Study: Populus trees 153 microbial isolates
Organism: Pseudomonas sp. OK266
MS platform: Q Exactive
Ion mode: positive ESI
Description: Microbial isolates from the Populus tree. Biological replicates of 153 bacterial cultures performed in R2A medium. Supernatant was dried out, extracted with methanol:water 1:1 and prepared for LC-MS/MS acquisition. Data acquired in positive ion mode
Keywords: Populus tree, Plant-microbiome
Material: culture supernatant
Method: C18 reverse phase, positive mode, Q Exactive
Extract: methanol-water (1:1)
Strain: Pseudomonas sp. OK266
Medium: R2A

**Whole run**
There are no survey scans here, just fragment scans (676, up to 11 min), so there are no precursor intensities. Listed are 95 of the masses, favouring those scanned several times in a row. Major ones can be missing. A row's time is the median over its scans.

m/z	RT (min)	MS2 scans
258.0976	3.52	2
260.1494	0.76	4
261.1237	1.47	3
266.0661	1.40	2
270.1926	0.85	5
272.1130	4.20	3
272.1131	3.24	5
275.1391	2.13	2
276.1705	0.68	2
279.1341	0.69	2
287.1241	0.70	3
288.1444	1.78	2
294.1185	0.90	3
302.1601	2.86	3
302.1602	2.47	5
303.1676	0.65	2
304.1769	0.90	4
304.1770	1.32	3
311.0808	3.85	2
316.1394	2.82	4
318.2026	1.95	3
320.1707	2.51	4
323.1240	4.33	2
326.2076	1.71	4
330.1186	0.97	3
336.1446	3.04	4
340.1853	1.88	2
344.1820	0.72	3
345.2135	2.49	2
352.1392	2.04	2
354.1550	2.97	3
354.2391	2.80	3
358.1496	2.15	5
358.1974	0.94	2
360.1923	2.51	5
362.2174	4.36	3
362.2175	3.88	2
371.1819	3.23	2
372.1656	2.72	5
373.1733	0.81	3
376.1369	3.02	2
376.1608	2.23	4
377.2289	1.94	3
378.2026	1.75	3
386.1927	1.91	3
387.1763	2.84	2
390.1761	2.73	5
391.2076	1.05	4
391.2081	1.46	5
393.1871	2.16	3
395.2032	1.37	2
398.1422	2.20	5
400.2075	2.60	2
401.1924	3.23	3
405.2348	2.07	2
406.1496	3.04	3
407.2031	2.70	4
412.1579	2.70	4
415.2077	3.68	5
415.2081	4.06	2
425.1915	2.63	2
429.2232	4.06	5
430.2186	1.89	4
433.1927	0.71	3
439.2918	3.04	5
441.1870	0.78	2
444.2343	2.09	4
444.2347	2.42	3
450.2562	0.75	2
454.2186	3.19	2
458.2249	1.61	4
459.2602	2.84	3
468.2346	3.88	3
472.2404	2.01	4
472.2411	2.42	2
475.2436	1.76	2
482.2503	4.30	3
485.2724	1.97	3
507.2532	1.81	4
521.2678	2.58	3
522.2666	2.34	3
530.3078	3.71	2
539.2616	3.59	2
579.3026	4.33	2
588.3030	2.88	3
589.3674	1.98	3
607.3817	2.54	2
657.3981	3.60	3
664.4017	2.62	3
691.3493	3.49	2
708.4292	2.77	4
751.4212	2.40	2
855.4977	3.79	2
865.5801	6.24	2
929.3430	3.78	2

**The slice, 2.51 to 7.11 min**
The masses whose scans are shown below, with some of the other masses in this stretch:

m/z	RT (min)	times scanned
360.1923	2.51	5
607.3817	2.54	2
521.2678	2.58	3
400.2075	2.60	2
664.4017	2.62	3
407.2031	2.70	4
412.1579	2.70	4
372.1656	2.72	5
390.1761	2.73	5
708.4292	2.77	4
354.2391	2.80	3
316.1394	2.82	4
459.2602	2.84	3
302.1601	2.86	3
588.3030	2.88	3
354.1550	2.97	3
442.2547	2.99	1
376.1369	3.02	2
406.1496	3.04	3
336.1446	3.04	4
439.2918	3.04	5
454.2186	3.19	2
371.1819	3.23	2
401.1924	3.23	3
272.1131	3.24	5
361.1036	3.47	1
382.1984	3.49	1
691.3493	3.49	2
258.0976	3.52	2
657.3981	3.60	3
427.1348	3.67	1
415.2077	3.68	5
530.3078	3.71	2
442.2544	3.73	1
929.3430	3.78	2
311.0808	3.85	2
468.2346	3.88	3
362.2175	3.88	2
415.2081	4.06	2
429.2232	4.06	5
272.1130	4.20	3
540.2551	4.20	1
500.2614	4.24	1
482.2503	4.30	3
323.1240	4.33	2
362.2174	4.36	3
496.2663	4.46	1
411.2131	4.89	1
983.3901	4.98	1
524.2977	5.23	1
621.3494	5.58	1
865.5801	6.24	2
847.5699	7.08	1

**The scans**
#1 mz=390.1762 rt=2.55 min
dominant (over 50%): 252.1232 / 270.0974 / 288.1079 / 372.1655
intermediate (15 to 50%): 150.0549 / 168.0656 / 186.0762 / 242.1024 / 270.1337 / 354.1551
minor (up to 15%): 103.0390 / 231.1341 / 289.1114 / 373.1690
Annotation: Composition C17H28NO9+; not identified further.
Peak formulas, by exact mass: 372.1655 C17H26NO8+; 354.1551 C17H24NO7+; 288.1079 C12H18NO7+; 270.1337 C13H20NO5+; 270.0974 C12H16NO6+; 252.1232 C13H18NO4+; 242.1024 C11H16NO5+; 186.0762 C8H12NO4+; 168.0656 C8H10NO3+; 150.0549 C8H8NO2+; 103.0390 C4H7O3+

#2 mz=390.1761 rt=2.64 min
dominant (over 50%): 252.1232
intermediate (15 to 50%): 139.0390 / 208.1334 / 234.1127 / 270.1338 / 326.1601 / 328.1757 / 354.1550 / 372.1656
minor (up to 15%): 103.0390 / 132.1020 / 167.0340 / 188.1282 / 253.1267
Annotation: Composition C17H28NO9+; not identified further. Class: Carboxylic acids and derivatives.
Peak formulas, by exact mass: 372.1656 C17H26NO8+; 354.1550 C17H24NO7+; 328.1757 C16H26NO6+; 326.1601 C16H24NO6+; 270.1338 C13H20NO5+; 252.1232 C13H18NO4+; 208.1334 C12H18NO2+; 188.1282 C9H18NO3+; 167.0340 C8H7O4+; 139.0390 C7H7O3+; 132.1020 C6H14NO2+; 103.0390 C4H7O3+

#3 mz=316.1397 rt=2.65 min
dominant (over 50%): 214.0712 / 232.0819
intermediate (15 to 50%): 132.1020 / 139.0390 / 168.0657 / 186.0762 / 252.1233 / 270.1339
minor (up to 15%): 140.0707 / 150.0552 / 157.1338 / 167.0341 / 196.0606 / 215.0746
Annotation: Ion C14H22NO7+, likely [M+H]+ of C14H21NO7; structure open.
Peak formulas, by exact mass: 270.1339 C13H20NO5+; 252.1233 C13H18NO4+; 232.0819 C9H14NO6+; 214.0712 C9H12NO5+; 196.0606 C9H10NO4+; 186.0762 C8H12NO4+; 168.0657 C8H10NO3+; 167.0341 C8H7O4+; 150.0552 C8H8NO2+; 140.0707 C7H10NO2+; 139.0390 C7H7O3+; 132.1020 C6H14NO2+

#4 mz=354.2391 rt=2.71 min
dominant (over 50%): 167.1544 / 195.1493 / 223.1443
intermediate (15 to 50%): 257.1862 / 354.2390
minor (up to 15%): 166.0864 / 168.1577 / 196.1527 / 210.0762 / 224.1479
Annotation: Ion C18H32N3O4+, likely [M+H]+ of C18H31N3O4; structure open.
Peak formulas, by exact mass: 354.2390 C18H32N3O4+ precursor; 257.1862 C13H25N2O3+; 223.1443 C12H19N2O2+; 210.0762 C10H12NO4+; 195.1493 C11H19N2O+; 167.1544 C10H19N2+

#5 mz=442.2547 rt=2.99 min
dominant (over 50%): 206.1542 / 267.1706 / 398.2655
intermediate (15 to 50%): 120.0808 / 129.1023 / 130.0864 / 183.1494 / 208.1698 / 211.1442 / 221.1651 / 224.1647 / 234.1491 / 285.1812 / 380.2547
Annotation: Tentative composition C21H36N3O7+.
Peak formulas, by exact mass: 398.2655 C20H36N3O5+; 380.2547 C20H34N3O4+; 285.1812 C14H25N2O4+; 267.1706 C14H23N2O3+; 234.1491 C14H20NO2+; 224.1647 C13H22NO2+; 221.1651 C13H21N2O+; 211.1442 C11H19N2O2+; 208.1698 C13H22NO+; 206.1542 C13H20NO+; 183.1494 C10H19N2O+; 130.0864 C6H12NO2+; 120.0808 C8H10N+

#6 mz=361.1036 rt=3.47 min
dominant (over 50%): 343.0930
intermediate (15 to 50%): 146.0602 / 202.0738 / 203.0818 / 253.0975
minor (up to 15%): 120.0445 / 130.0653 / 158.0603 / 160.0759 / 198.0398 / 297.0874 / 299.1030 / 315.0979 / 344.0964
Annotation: Ion C17H17N2O7+, likely [M+H]+ of C17H16N2O7; structure open.
Peak formulas, by exact mass: 343.0930 C17H15N2O6+; 315.0979 C16H15N2O5+; 299.1030 C16H15N2O4+; 297.0874 C16H13N2O4+; 253.0975 C15H13N2O2+; 203.0818 C11H11N2O2+; 202.0738 C11H10N2O2+•; 198.0398 C8H8NO5+; 160.0759 C10H10NO+; 158.0603 C10H8NO+; 146.0602 C9H8NO+; 130.0653 C9H8N+; 120.0445 C7H6NO+

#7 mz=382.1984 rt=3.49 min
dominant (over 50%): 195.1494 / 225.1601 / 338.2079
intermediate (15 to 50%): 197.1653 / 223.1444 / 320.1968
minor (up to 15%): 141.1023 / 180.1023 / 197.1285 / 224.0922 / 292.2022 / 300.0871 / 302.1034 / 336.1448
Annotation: Losses from the precursor: CO2 to 338.2079. Small ions: 141.1023 C7H13N2O+. Tentative formulas, best first: C18H28N3O6+ 0.26.

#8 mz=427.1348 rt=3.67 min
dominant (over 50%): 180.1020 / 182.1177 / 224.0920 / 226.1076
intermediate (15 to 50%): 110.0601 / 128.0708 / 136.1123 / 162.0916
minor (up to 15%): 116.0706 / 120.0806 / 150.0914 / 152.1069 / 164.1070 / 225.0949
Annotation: Tentative formulas, best first: C18H23N2O10+ 0.84. The first would be C18H22N2O10 as [M+H]+. Assuming C18H23N2O10+: assigned ions: 226.1076 C11H16NO4+, 224.0920 C11H14NO4+, 182.1177 C10H16NO2+, 180.1020 C10H14NO2+, 164.1070 C10H14NO+, 162.0916 C10H12NO+, 152.1069 C9H14NO+, 150.0914 C9H12NO+, 136.1123 C9H14N+, 128.0708 C6H10NO2+, 120.0806 C8H10N+, 116.0706 C5H10NO2+, 110.0601 C6H8NO+.

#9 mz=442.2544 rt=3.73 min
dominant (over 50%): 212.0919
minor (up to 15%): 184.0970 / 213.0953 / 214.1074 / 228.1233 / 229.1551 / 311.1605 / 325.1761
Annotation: Ion C21H36N3O7+, likely [M+H]+ of C21H35N3O7; structure open.
Peak formulas, by exact mass: 325.1761 C16H25N2O5+; 311.1605 C15H23N2O5+; 229.1551 C11H21N2O3+; 228.1233 C11H18NO4+; 212.0919 C10H14NO4+; 184.0970 C9H14NO3+

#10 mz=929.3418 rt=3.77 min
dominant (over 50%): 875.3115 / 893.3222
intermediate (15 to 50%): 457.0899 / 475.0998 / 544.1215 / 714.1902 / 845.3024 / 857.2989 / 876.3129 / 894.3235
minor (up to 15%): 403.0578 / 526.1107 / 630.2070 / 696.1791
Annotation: Losses from the precursor: 2 H2O to 893.3222, 3 H2O to 875.3115.

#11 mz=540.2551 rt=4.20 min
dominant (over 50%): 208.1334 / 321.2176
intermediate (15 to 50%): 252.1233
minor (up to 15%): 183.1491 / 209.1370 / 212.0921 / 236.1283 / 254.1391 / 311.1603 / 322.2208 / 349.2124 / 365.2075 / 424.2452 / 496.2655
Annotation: Losses from the precursor: CO2 to 496.2655. Tentative formulas, best first: C25H38N3O10+ 0.25.

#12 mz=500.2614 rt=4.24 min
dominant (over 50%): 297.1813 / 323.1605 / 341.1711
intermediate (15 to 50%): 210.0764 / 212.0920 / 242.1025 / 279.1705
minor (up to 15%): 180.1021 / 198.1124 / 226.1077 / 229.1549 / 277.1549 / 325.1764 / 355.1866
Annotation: Losses from the precursor: C8H13NO5 to 297.1813.

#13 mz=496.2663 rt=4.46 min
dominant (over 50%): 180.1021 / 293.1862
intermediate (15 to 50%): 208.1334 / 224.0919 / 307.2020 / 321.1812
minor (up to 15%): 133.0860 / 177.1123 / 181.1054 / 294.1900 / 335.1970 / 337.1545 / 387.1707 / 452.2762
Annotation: Losses from the precursor: CO2 to 452.2762, C8H13NO5 to 293.1862. Small ions: 133.0860 C6H13O3+.

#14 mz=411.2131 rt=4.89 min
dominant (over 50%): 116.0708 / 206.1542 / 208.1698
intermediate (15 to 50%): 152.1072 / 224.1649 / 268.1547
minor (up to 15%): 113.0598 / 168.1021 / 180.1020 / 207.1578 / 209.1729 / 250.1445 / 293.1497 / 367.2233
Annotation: Tentative composition C20H31N2O7+.
Peak formulas, by exact mass: 367.2233 C19H31N2O5+; 293.1497 C15H21N2O4+; 268.1547 C14H22NO4+; 250.1445 C14H20NO3+; 224.1649 C13H22NO2+; 208.1698 C13H22NO+; 206.1542 C13H20NO+; 180.1020 C10H14NO2+; 168.1021 C9H14NO2+; 152.1072 C9H14NO+; 116.0708 C5H10NO2+; 113.0598 C6H9O2+

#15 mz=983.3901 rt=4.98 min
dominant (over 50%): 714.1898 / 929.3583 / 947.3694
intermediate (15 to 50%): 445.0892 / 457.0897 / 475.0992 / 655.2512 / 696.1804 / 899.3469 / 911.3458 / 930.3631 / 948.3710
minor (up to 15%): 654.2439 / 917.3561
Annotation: Losses from the precursor: 2 H2O to 947.3694, 3 H2O to 929.3583.

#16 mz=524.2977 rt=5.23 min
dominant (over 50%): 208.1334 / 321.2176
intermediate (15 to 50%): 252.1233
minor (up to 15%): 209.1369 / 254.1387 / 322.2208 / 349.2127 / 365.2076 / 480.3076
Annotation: Tentative composition C26H42N3O8+. This ion alone may not settle the call.
Peak formulas, by exact mass: 480.3076 C25H42N3O6+; 365.2076 C19H29N2O5+; 349.2127 C19H29N2O4+; 321.2176 C18H29N2O3+; 254.1387 C13H20NO4+; 252.1233 C13H18NO4+; 208.1334 C12H18NO2+

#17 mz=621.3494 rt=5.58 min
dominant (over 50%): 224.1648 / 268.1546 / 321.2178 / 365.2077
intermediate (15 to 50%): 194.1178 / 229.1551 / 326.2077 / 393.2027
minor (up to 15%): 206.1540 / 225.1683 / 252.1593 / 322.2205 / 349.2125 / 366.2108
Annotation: Tentative formulas, best first: C31H49N4O9+ 0.21.

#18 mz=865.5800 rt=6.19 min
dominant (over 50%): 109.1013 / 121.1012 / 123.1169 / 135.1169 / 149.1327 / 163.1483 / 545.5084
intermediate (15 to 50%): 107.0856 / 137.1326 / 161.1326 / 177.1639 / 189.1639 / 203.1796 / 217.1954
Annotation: Small ions: 163.1483 C12H19+, 161.1326 C12H17+, 149.1327 C11H17+, 137.1326 C10H17+, 135.1169 C10H15+, 123.1169 C9H15+, 121.1012 C9H13+, 109.1013 C8H13+, 107.0856 C8H11+.

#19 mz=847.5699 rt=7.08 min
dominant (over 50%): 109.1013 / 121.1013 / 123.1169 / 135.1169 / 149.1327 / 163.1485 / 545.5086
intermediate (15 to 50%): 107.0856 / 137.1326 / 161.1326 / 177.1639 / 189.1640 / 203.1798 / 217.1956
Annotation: Small ions: 163.1485 C12H19+, 161.1326 C12H17+, 149.1327 C11H17+, 137.1326 C10H17+, 135.1169 C10H15+, 123.1169 C9H15+, 121.1013 C9H13+, 109.1013 C8H13+, 107.0856 C8H11+.

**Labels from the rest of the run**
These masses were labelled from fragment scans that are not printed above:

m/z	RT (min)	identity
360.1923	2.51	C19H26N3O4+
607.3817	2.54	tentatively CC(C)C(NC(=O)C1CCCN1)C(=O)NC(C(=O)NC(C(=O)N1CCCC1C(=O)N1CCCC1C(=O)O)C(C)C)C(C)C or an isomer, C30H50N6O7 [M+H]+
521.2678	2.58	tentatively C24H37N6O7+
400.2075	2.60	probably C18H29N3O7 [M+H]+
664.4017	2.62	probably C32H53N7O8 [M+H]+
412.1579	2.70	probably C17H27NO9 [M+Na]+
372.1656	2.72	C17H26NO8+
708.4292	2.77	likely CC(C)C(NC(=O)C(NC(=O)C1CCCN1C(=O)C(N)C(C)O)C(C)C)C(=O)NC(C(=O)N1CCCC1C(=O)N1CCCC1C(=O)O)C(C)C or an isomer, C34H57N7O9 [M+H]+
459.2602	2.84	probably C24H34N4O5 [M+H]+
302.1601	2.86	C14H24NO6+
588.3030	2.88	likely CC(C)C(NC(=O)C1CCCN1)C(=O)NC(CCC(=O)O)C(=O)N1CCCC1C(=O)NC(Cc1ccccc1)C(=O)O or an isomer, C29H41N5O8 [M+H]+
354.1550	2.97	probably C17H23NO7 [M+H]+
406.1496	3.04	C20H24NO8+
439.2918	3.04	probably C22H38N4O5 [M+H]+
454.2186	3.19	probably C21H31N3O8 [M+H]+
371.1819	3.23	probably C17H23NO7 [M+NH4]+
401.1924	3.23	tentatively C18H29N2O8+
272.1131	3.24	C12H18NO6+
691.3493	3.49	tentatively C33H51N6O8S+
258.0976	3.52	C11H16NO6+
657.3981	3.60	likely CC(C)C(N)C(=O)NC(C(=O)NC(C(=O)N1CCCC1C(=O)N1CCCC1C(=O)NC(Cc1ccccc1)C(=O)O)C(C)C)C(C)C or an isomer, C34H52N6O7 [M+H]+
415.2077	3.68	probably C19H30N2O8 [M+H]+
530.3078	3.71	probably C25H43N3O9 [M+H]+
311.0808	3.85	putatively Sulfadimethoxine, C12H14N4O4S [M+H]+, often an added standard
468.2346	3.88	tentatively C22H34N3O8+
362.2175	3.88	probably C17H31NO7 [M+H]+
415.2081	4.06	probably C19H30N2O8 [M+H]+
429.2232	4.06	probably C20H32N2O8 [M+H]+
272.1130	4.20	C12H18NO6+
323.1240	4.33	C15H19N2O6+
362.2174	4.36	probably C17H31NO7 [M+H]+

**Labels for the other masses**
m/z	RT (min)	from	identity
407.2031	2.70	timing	probably [M+NH4]+ of the molecule that gives 412.1579 (C17H27NO9)
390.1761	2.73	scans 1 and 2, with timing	probably [M+H]+ of the molecule that gives 412.1579 (C17H27NO9)
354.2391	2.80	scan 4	probably C18H31N3O4 [M+H]+
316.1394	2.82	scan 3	probably C14H21NO7 [M+H]+
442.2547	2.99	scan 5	tentatively C21H36N3O7+
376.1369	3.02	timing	probably [M+Na]+ of the molecule that gives 354.1550 (C17H23NO7)
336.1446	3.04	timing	probably [M+H-H2O]+ of the molecule that gives 354.1550 (C17H23NO7)
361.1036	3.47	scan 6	probably C17H16N2O7 [M+H]+
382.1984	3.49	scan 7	no label
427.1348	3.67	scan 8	no label
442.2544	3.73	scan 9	probably C21H35N3O7 [M+H]+
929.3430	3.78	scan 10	no label
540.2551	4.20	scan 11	no label
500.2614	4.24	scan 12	no label
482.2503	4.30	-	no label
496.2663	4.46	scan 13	no label
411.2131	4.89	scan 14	tentatively C20H31N2O7+
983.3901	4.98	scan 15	no label
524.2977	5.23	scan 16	tentatively C26H42N3O8+
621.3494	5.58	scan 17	no label
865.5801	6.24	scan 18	no label
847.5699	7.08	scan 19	no label

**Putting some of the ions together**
- At 2.70 min, 3 masses probably come from one molecule, C17H27NO9: 412.1579 [M+Na]+, 390.1761 [M+H]+ and 407.2031 [M+NH4]+.
- At 2.97 min, 3 masses probably come from one molecule, C17H23NO7: 354.1550 [M+H]+, 376.1369 [M+Na]+ and 336.1446 [M+H-H2O]+.